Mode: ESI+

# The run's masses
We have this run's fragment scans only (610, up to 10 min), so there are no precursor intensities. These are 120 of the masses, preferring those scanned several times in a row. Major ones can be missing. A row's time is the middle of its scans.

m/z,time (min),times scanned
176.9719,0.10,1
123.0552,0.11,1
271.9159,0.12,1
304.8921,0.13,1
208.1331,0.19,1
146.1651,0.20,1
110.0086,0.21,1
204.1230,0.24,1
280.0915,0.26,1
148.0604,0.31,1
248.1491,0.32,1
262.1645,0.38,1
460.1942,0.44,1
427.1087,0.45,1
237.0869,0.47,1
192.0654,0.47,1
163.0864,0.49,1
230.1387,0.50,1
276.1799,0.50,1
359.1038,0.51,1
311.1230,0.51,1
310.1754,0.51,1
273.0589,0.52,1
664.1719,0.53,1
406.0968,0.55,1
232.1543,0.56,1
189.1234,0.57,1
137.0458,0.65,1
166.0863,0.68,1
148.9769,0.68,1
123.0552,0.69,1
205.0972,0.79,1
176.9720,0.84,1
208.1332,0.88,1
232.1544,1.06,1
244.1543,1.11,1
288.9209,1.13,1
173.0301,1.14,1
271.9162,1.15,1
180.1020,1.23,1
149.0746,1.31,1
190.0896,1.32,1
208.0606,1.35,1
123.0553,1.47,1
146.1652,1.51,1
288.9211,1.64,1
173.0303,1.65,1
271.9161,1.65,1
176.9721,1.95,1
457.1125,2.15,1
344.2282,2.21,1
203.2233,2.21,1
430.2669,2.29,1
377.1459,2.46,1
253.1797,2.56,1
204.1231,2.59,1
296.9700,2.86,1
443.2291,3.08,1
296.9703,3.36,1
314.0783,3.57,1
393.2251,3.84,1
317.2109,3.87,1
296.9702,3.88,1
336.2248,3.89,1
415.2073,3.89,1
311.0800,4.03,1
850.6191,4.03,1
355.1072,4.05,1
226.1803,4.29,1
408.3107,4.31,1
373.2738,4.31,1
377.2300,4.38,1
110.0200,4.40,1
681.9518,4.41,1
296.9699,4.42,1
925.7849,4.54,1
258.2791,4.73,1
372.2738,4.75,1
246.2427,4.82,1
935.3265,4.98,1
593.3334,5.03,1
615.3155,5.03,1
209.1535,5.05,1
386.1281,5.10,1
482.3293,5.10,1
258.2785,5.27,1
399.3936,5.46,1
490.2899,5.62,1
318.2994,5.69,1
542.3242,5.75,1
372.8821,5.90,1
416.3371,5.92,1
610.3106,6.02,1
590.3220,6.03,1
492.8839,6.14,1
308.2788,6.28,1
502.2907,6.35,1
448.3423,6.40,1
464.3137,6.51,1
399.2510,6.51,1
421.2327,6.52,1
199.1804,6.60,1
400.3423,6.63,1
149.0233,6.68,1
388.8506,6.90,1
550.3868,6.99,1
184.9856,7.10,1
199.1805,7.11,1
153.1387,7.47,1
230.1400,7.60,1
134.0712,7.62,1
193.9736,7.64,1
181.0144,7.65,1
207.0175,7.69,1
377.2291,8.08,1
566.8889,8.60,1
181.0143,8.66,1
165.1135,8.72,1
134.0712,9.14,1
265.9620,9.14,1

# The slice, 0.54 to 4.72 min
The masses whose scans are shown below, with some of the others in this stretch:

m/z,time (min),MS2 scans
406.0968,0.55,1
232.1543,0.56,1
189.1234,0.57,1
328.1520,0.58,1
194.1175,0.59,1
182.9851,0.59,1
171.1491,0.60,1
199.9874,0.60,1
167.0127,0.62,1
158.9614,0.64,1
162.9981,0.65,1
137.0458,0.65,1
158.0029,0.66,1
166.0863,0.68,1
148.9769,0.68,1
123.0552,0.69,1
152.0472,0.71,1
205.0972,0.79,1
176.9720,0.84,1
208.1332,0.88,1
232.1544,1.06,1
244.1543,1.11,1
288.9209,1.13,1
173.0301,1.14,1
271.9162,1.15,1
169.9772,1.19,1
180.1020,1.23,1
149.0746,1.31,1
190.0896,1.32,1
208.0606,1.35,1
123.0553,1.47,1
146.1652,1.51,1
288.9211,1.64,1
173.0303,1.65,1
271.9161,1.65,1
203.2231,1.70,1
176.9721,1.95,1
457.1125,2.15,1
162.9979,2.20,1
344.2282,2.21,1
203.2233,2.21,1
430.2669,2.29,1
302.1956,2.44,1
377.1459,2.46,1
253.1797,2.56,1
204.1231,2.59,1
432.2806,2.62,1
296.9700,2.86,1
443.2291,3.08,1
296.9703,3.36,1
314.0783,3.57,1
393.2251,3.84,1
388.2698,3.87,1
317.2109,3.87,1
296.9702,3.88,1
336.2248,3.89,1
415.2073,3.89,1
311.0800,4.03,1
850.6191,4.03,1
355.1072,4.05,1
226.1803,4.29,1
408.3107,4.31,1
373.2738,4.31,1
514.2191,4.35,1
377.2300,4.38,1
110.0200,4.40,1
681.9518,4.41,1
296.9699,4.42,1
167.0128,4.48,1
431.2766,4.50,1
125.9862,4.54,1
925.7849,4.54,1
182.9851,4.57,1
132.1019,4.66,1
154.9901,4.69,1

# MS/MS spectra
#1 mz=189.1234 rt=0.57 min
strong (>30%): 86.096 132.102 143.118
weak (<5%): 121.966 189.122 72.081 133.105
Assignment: Ion C8H17N2O3+, likely [M+H]+ of C8H16N2O3; structure open. (p = 0.97). Likely class: Carboxylic acids and derivatives.
Ranked candidates for C8H16N2O3 [M+H]+: Gly-Ile, CCC(C)C(NC(=O)CN)C(=O)O: 0.15; Gly-Leu, CC(C)CC(NC(=O)CN)C(=O)O: 0.12; not listed: 0.73
Peak assignments: 86.096 = C5H12N+; 132.102 = C6H14NO2+; 143.118 = C7H15N2O+; 189.122 = C8H17N2O3+ (precursor)

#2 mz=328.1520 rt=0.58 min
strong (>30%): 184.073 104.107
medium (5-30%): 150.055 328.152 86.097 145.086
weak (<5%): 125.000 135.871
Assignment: A weak lead: LPC 4:0, C12H26NO7P, [M+H]+. (p = 0.61).
Peak assignments: 86.097 = C5H12N+; 104.107 = C5H14NO+; 125.000 = C2H6O4P+; 145.086 = C7H13O3+; 150.055 = C8H8NO2+; 184.073 = C5H15NO4P+; 328.152 = C12H27NO7P+ (precursor)

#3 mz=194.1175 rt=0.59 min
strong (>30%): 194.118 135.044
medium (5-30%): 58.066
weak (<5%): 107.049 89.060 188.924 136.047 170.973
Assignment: [M]+ of C11H16NO2; best candidate, uncertain: (4-carboxyphenyl)methyl-trimethylazanium, C[N+](C)(C)Cc1ccc(C(=O)O)cc1. (p = 0.58).
Ranked candidates for C11H16NO2 [M]+: (4-carboxyphenyl)methyl-trimethylazanium, C[N+](C)(C)Cc1ccc(C(=O)O)cc1: 0.58; (3-carboxyphenyl)methyl-trimethylazanium, C[N+](C)(C)Cc1cccc(C(=O)O)c1: 0.06; not listed: 0.36
Peak assignments: 58.066 = C3H8N+; 107.049 = C7H7O+; 135.044 = C8H7O2+; 194.118 = C11H16NO2+ (precursor)

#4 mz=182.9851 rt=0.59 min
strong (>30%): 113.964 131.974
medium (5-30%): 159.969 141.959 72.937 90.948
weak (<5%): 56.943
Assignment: Likely inorganic or metal-containing ion. (p = 0.80)

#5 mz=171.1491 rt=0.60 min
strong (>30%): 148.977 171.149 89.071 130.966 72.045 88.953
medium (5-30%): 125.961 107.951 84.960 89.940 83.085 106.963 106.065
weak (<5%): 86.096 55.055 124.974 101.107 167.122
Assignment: Best ion formula, uncertain: C9H19N2O+. Much of the strong signal is not assigned to this ion.

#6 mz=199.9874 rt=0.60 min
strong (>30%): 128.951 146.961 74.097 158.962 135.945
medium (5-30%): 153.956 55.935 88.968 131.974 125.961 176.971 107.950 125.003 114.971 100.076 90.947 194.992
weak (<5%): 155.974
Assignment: Likely inorganic or metal-containing ion. (p = 0.80)

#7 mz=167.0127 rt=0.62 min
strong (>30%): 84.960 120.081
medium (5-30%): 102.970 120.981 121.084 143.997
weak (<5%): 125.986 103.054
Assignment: Reads as calcium adduct ion (CaC5H7N2O2+). (p = 0.86)

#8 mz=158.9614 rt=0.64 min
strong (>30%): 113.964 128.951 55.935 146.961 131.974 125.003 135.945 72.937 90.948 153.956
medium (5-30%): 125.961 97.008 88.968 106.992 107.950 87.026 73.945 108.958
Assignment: Likely salt cluster ion. (p = 0.80)

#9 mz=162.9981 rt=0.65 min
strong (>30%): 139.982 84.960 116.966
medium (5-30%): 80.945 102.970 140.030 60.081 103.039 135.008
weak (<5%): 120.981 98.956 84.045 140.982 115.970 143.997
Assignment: Likely inorganic or metal-containing ion. A better scan would help confirm this. (p = 0.78)

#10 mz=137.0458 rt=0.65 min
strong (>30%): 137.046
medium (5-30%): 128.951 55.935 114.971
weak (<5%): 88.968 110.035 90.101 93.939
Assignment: Best ion formula, uncertain: C5H5N4O+. A better scan would help confirm this.

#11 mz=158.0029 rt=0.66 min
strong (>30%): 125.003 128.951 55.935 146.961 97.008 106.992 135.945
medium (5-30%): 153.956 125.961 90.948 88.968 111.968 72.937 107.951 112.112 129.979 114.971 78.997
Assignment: Likely inorganic or metal-containing ion. A better scan would help confirm this. (p = 0.78)

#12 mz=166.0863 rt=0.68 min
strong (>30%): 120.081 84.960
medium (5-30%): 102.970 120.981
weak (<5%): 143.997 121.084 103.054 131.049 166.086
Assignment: [M+H]+ of C9H11NO2; best candidate, uncertain: Phenylalanine, NC(Cc1ccccc1)C(=O)O. (p = 0.62).
Ranked candidates for C9H11NO2 [M+H]+: Phenylalanine, NC(Cc1ccccc1)C(=O)O: 0.62; not listed: 0.38
Peak assignments: 120.081 = C8H10N+; 166.086 = C9H12NO2+ (precursor)

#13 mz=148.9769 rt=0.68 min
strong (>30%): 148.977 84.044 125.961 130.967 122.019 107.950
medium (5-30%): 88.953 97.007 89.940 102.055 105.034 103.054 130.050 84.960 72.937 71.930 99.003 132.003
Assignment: Reads as iron adduct ion (FeC2H7NO3+). (p = 0.97)

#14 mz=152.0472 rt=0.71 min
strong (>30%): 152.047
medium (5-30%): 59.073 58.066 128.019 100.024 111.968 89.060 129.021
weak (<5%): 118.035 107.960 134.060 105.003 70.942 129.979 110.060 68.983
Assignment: Composition C6H11KNO+; not identified further. This ion alone may not settle the call. (p = 0.90).
Peak assignments: 58.066 = C3H8N+; 152.047 = C6H11KNO+ (precursor)

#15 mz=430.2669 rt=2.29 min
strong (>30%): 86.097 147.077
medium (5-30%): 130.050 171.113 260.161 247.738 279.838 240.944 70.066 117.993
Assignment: Ion C19H36N5O6+, likely [M+H]+ of C19H35N5O6; structure open. (p = 0.98). Likely class: Polypeptides.
Peak assignments: 70.066 = C4H8N+; 86.097 = C5H12N+; 130.050 = C5H8NO3+; 147.077 = C5H11N2O3+; 171.113 = C8H15N2O2+; 260.161 = C11H22N3O4+

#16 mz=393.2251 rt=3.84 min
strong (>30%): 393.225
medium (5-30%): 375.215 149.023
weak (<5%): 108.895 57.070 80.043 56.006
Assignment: Ion C20H34NaO6+, likely [M+Na]+ of C20H34O6; structure open. (p = 0.94).
Ranked candidates for C20H34O6 [M+Na]+: 6-keto-PGF1a, CCCCCC(O)C=CC1C(O)CC(O)C1CC(=O)CCCCC(=O)O: 0.29; Kalmanol, CC1(O)CC2(O)CC(O)C3(O)C(CC(O)C3(C)C)C(C)(O)C3CCC1C32: 0.07; grayanotoxin III, CC1(O)CC23CC(O)C4(O)C(CC(O)C4(C)C)C(C)(O)C2CCC1C3O: 0.05; not listed: 0.59
Peak assignments: 57.070 = C4H9+; 149.023 = C8H5O3+; 375.215 = C20H32NaO5+; 393.225 = C20H34NaO6+ (precursor)

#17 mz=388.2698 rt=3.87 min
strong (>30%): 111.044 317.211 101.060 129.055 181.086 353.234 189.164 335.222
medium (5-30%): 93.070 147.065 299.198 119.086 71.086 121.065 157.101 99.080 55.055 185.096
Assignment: Appears at about the same time as scan 16, and together they fit one molecule, C20H34O6, as [M+Na]+ there and [M+NH4]+ here. [M+NH4]+ of C20H34O6; best candidate, uncertain: 6-keto-PGF1a, CCCCCC(O)C=CC1C(O)CC(O)C1CC(=O)CCCCC(=O)O. (p = 0.60). Likely class: Fatty Acyls.
Ranked candidates for C20H34O6 [M+NH4]+: 6-keto-PGF1a, CCCCCC(O)C=CC1C(O)CC(O)C1CC(=O)CCCCC(=O)O: 0.60; CCCCCC(O)C=CC1C(O)CC2OC(C(O)CCCC(=O)O)CC21: 0.05; CCCCCC=CCC(O)C=CC(O)C1CC(O)C(CCCC(=O)O)O1: 0.04; not listed: 0.31
Peak assignments: 55.055 = C4H7+; 71.086 = C5H11+; 93.070 = C7H9+; 99.080 = C6H11O+; 101.060 = C5H9O2+; 111.044 = C6H7O2+; 119.086 = C9H11+; 121.065 = C8H9O+; 129.055 = C6H9O3+; 147.065 = C6H11O4+; 157.101 = C12H13+; 181.086 = C10H13O3+; 185.096 = C13H13O+; 189.164 = C14H21+; 317.211 = C20H29O3+; 335.222 = C20H31O4+

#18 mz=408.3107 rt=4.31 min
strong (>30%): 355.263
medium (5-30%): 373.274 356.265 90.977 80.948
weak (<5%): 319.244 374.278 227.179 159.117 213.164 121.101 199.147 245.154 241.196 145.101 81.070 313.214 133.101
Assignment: [M+NH4]+ of C24H38O4; a weak lead is 7alpha-hydroxy-3-oxo-5beta-cholan-24-oate, CC(CCC(=O)O)C1CCC2C3C(O)CC4CC(=O)CCC4(C)C3CCC12C or something close to it. (p = 0.67). Likely class: Steroids and steroid derivatives.
Peak assignments: 355.263 = C24H35O2+; 373.274 = C24H37O3+

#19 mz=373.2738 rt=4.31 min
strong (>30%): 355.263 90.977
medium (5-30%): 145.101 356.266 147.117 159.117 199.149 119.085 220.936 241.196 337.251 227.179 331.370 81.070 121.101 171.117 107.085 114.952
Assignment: Elutes with scan 18, and the two masses fit one molecule, C24H38O4, as [M+NH4]+ there and [M+H-H2O]+ here. So this ion is probably C24H37O3+.
Peak assignments: 81.070 = C6H9+; 107.085 = C8H11+; 119.085 = C9H11+; 121.101 = C9H13+; 145.101 = C11H13+; 147.117 = C11H15+; 159.117 = C12H15+; 171.117 = C13H15+; 199.149 = C15H19+; 227.179 = C17H23+; 241.196 = C18H25+; 355.263 = C24H35O2+

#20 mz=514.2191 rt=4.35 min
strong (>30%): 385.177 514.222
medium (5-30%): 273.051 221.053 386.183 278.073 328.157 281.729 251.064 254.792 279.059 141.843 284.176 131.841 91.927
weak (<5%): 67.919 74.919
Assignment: Ion C21H37N3NaO8S+, likely [M+Na]+ of C21H37N3O8S; structure open. (p = 0.95). Likely class: Carboxylic acids and derivatives.
Peak assignments: 221.053 = C8H10N2NaO4+; 284.176 = C12H27N3NaOS+; 328.157 = C16H26NO4S+; 385.177 = C16H30N2NaO5S+; 514.222 = C21H37N3NaO8S+ (precursor)

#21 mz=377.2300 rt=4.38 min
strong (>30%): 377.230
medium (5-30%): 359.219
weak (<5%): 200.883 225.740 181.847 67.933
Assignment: Composition C20H34NaO5+; not identified further. (p = 0.96).
Peak assignments: 359.219 = C20H32NaO4+; 377.230 = C20H34NaO5+ (precursor)

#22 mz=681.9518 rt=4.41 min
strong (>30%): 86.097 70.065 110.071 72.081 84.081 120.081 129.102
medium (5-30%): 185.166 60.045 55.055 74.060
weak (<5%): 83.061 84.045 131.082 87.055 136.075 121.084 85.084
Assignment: Low-mass fragments fit 129.102 C6H13N2O+, 120.081 C8H10N+, 110.071 C5H8N3+, 86.097 C5H12N+, 84.081 C5H10N+, 74.060 C3H8NO+, 72.081 C4H10N+, 70.065 C4H8N+, 60.045 C2H6NO+. Possible markers: 120.081 (phenylalanine immonium), 110.071 (histidine immonium), 86.097 (leucine or isoleucine immonium).

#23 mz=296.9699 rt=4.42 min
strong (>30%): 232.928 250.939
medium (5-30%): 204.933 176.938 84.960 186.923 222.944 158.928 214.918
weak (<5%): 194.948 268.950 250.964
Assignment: Likely inorganic or metal-containing ion. (p = 0.80)

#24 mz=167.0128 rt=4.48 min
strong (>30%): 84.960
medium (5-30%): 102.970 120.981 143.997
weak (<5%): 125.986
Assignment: Likely inorganic or metal-containing ion. (p = 0.80)

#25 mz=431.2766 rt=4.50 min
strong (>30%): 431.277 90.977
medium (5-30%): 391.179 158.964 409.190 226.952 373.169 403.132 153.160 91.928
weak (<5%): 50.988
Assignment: Best ion formula, uncertain: C24H40NaO5+. A better scan would help confirm this. Much of the strong signal is not assigned to this ion.

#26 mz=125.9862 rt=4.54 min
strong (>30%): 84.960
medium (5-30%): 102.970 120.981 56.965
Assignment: Reads as calcium adduct ion (CaC3H4NO2+). (p = 0.65)

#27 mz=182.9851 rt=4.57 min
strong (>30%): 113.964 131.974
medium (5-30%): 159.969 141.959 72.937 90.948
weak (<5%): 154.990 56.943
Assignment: Likely inorganic or metal-containing ion. (p = 0.80)

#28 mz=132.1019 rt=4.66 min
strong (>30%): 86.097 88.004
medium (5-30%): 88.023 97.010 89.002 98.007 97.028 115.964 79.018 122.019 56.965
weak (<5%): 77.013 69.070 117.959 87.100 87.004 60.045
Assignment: Ion C6H14NO2+, likely [M+H]+ of C6H13NO2; structure open. Much of the strong signal is not assigned to this ion.

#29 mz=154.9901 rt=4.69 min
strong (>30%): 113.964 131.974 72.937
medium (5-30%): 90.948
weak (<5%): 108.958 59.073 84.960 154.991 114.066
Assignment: Likely inorganic or metal-containing ion. (p = 0.80)

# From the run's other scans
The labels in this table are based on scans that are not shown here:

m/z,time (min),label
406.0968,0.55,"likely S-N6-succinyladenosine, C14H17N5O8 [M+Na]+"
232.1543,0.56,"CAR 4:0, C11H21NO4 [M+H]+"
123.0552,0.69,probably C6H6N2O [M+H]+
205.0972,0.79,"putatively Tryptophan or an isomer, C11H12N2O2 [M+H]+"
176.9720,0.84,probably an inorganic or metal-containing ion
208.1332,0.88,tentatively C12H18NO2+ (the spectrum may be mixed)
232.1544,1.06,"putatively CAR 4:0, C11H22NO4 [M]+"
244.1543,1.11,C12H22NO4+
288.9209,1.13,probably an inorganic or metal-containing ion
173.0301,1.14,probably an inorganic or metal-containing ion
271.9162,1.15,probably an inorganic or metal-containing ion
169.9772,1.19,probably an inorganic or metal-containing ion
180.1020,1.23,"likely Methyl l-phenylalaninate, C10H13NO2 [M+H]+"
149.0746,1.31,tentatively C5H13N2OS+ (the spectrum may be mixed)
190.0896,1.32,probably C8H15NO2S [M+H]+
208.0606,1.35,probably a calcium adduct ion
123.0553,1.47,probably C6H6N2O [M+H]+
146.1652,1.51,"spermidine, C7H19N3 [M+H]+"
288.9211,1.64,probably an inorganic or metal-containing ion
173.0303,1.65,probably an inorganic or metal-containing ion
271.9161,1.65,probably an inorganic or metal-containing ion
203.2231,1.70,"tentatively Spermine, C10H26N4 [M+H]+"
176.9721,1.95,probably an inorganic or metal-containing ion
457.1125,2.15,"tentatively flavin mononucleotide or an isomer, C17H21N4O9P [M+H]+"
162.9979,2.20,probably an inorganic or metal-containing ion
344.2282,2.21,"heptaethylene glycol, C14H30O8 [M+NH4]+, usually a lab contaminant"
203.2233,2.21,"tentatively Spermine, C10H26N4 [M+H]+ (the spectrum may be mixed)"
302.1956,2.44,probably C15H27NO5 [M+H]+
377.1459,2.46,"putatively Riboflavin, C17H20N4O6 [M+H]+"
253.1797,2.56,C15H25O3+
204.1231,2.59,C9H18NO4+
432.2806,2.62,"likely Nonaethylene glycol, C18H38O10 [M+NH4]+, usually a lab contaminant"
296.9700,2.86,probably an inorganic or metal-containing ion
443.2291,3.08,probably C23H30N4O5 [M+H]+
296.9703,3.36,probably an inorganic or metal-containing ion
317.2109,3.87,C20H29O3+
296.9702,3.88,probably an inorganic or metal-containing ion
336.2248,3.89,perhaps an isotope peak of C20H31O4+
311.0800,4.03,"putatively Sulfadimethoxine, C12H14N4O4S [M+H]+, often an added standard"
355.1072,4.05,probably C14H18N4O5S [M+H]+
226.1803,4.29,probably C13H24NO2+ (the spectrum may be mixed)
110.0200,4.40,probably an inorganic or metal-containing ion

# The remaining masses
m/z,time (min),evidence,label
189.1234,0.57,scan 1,probably C8H16N2O3 [M+H]+
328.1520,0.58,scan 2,"tentatively LPC 4:0, C12H26NO7P [M+H]+"
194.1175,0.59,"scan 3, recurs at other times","tentatively (4-carboxyphenyl)methyl-trimethylazanium, C11H16NO2 [M]+, usually a lab contaminant (perhaps background, or a peak's tail)"
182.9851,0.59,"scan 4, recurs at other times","probably an inorganic or metal-containing ion (perhaps background, or a peak's tail)"
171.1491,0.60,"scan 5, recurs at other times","tentatively C9H19N2O+ (the spectrum may be mixed) (perhaps background, or a peak's tail)"
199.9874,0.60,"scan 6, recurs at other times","probably an inorganic or metal-containing ion (perhaps background, or a peak's tail)"
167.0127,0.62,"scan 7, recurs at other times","probably a calcium adduct ion (perhaps background, or a peak's tail)"
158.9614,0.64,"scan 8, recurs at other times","probably a salt cluster ion (perhaps background, or a peak's tail)"
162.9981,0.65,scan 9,probably an inorganic or metal-containing ion
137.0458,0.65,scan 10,tentatively C5H5N4O+
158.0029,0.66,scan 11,probably an inorganic or metal-containing ion
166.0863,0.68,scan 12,"tentatively Phenylalanine, C9H11NO2 [M+H]+"
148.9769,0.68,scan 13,probably an iron adduct ion
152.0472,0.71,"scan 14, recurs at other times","probably C6H11KNO+ (perhaps background, or a peak's tail)"
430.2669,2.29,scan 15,probably C19H35N5O6 [M+H]+
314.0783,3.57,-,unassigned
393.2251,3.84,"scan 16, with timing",probably [M+Na]+ of the molecule that gives 388.2698 (tentatively 6-keto-PGF1a)
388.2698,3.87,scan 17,"tentatively 6-keto-PGF1a, C20H34O6 [M+NH4]+"
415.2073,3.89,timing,probably [M+2Na-H]+ of the molecule that gives 388.2698 (tentatively 6-keto-PGF1a)
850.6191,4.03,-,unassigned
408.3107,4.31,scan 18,"tentatively 7alpha-hydroxy-3-oxo-5beta-cholan-24-oate or an isomer, C24H38O4 [M+NH4]+"
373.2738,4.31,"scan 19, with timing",probably [M+H-H2O]+ of the molecule that gives 408.3107 (tentatively 7alpha-hydroxy-3-oxo-5beta-cholan-24-oate or an isomer)
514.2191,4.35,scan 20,probably C21H37N3O8S [M+Na]+
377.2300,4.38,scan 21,C20H34NaO5+
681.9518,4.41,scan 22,unassigned
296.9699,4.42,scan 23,probably an inorganic or metal-containing ion
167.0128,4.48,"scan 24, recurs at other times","probably an inorganic or metal-containing ion (perhaps background, or a peak's tail)"
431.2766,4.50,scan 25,tentatively C24H40NaO5+ (the spectrum may be mixed)
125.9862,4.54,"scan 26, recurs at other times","probably a calcium adduct ion (perhaps background, or a peak's tail)"
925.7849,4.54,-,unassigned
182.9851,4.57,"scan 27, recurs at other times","probably an inorganic or metal-containing ion (perhaps background, or a peak's tail)"
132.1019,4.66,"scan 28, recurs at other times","probably C6H13NO2 [M+H]+ (the spectrum may be mixed) (perhaps background, or a peak's tail)"
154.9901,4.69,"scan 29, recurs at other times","probably an inorganic or metal-containing ion (perhaps background, or a peak's tail)"

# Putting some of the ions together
- At 3.87 min, 3 masses probably come from one molecule, tentatively 6-keto-PGF1a (C20H34O6): 388.2698 [M+NH4]+, 393.2251 [M+Na]+ and 415.2073 [M+2Na-H]+.
- At 4.31 min, 2 masses probably come from one molecule, tentatively 7alpha-hydroxy-3-oxo-5beta-cholan-24-oate or an isomer (C24H38O4): 408.3107 [M+NH4]+ and 373.2738 [M+H-H2O]+.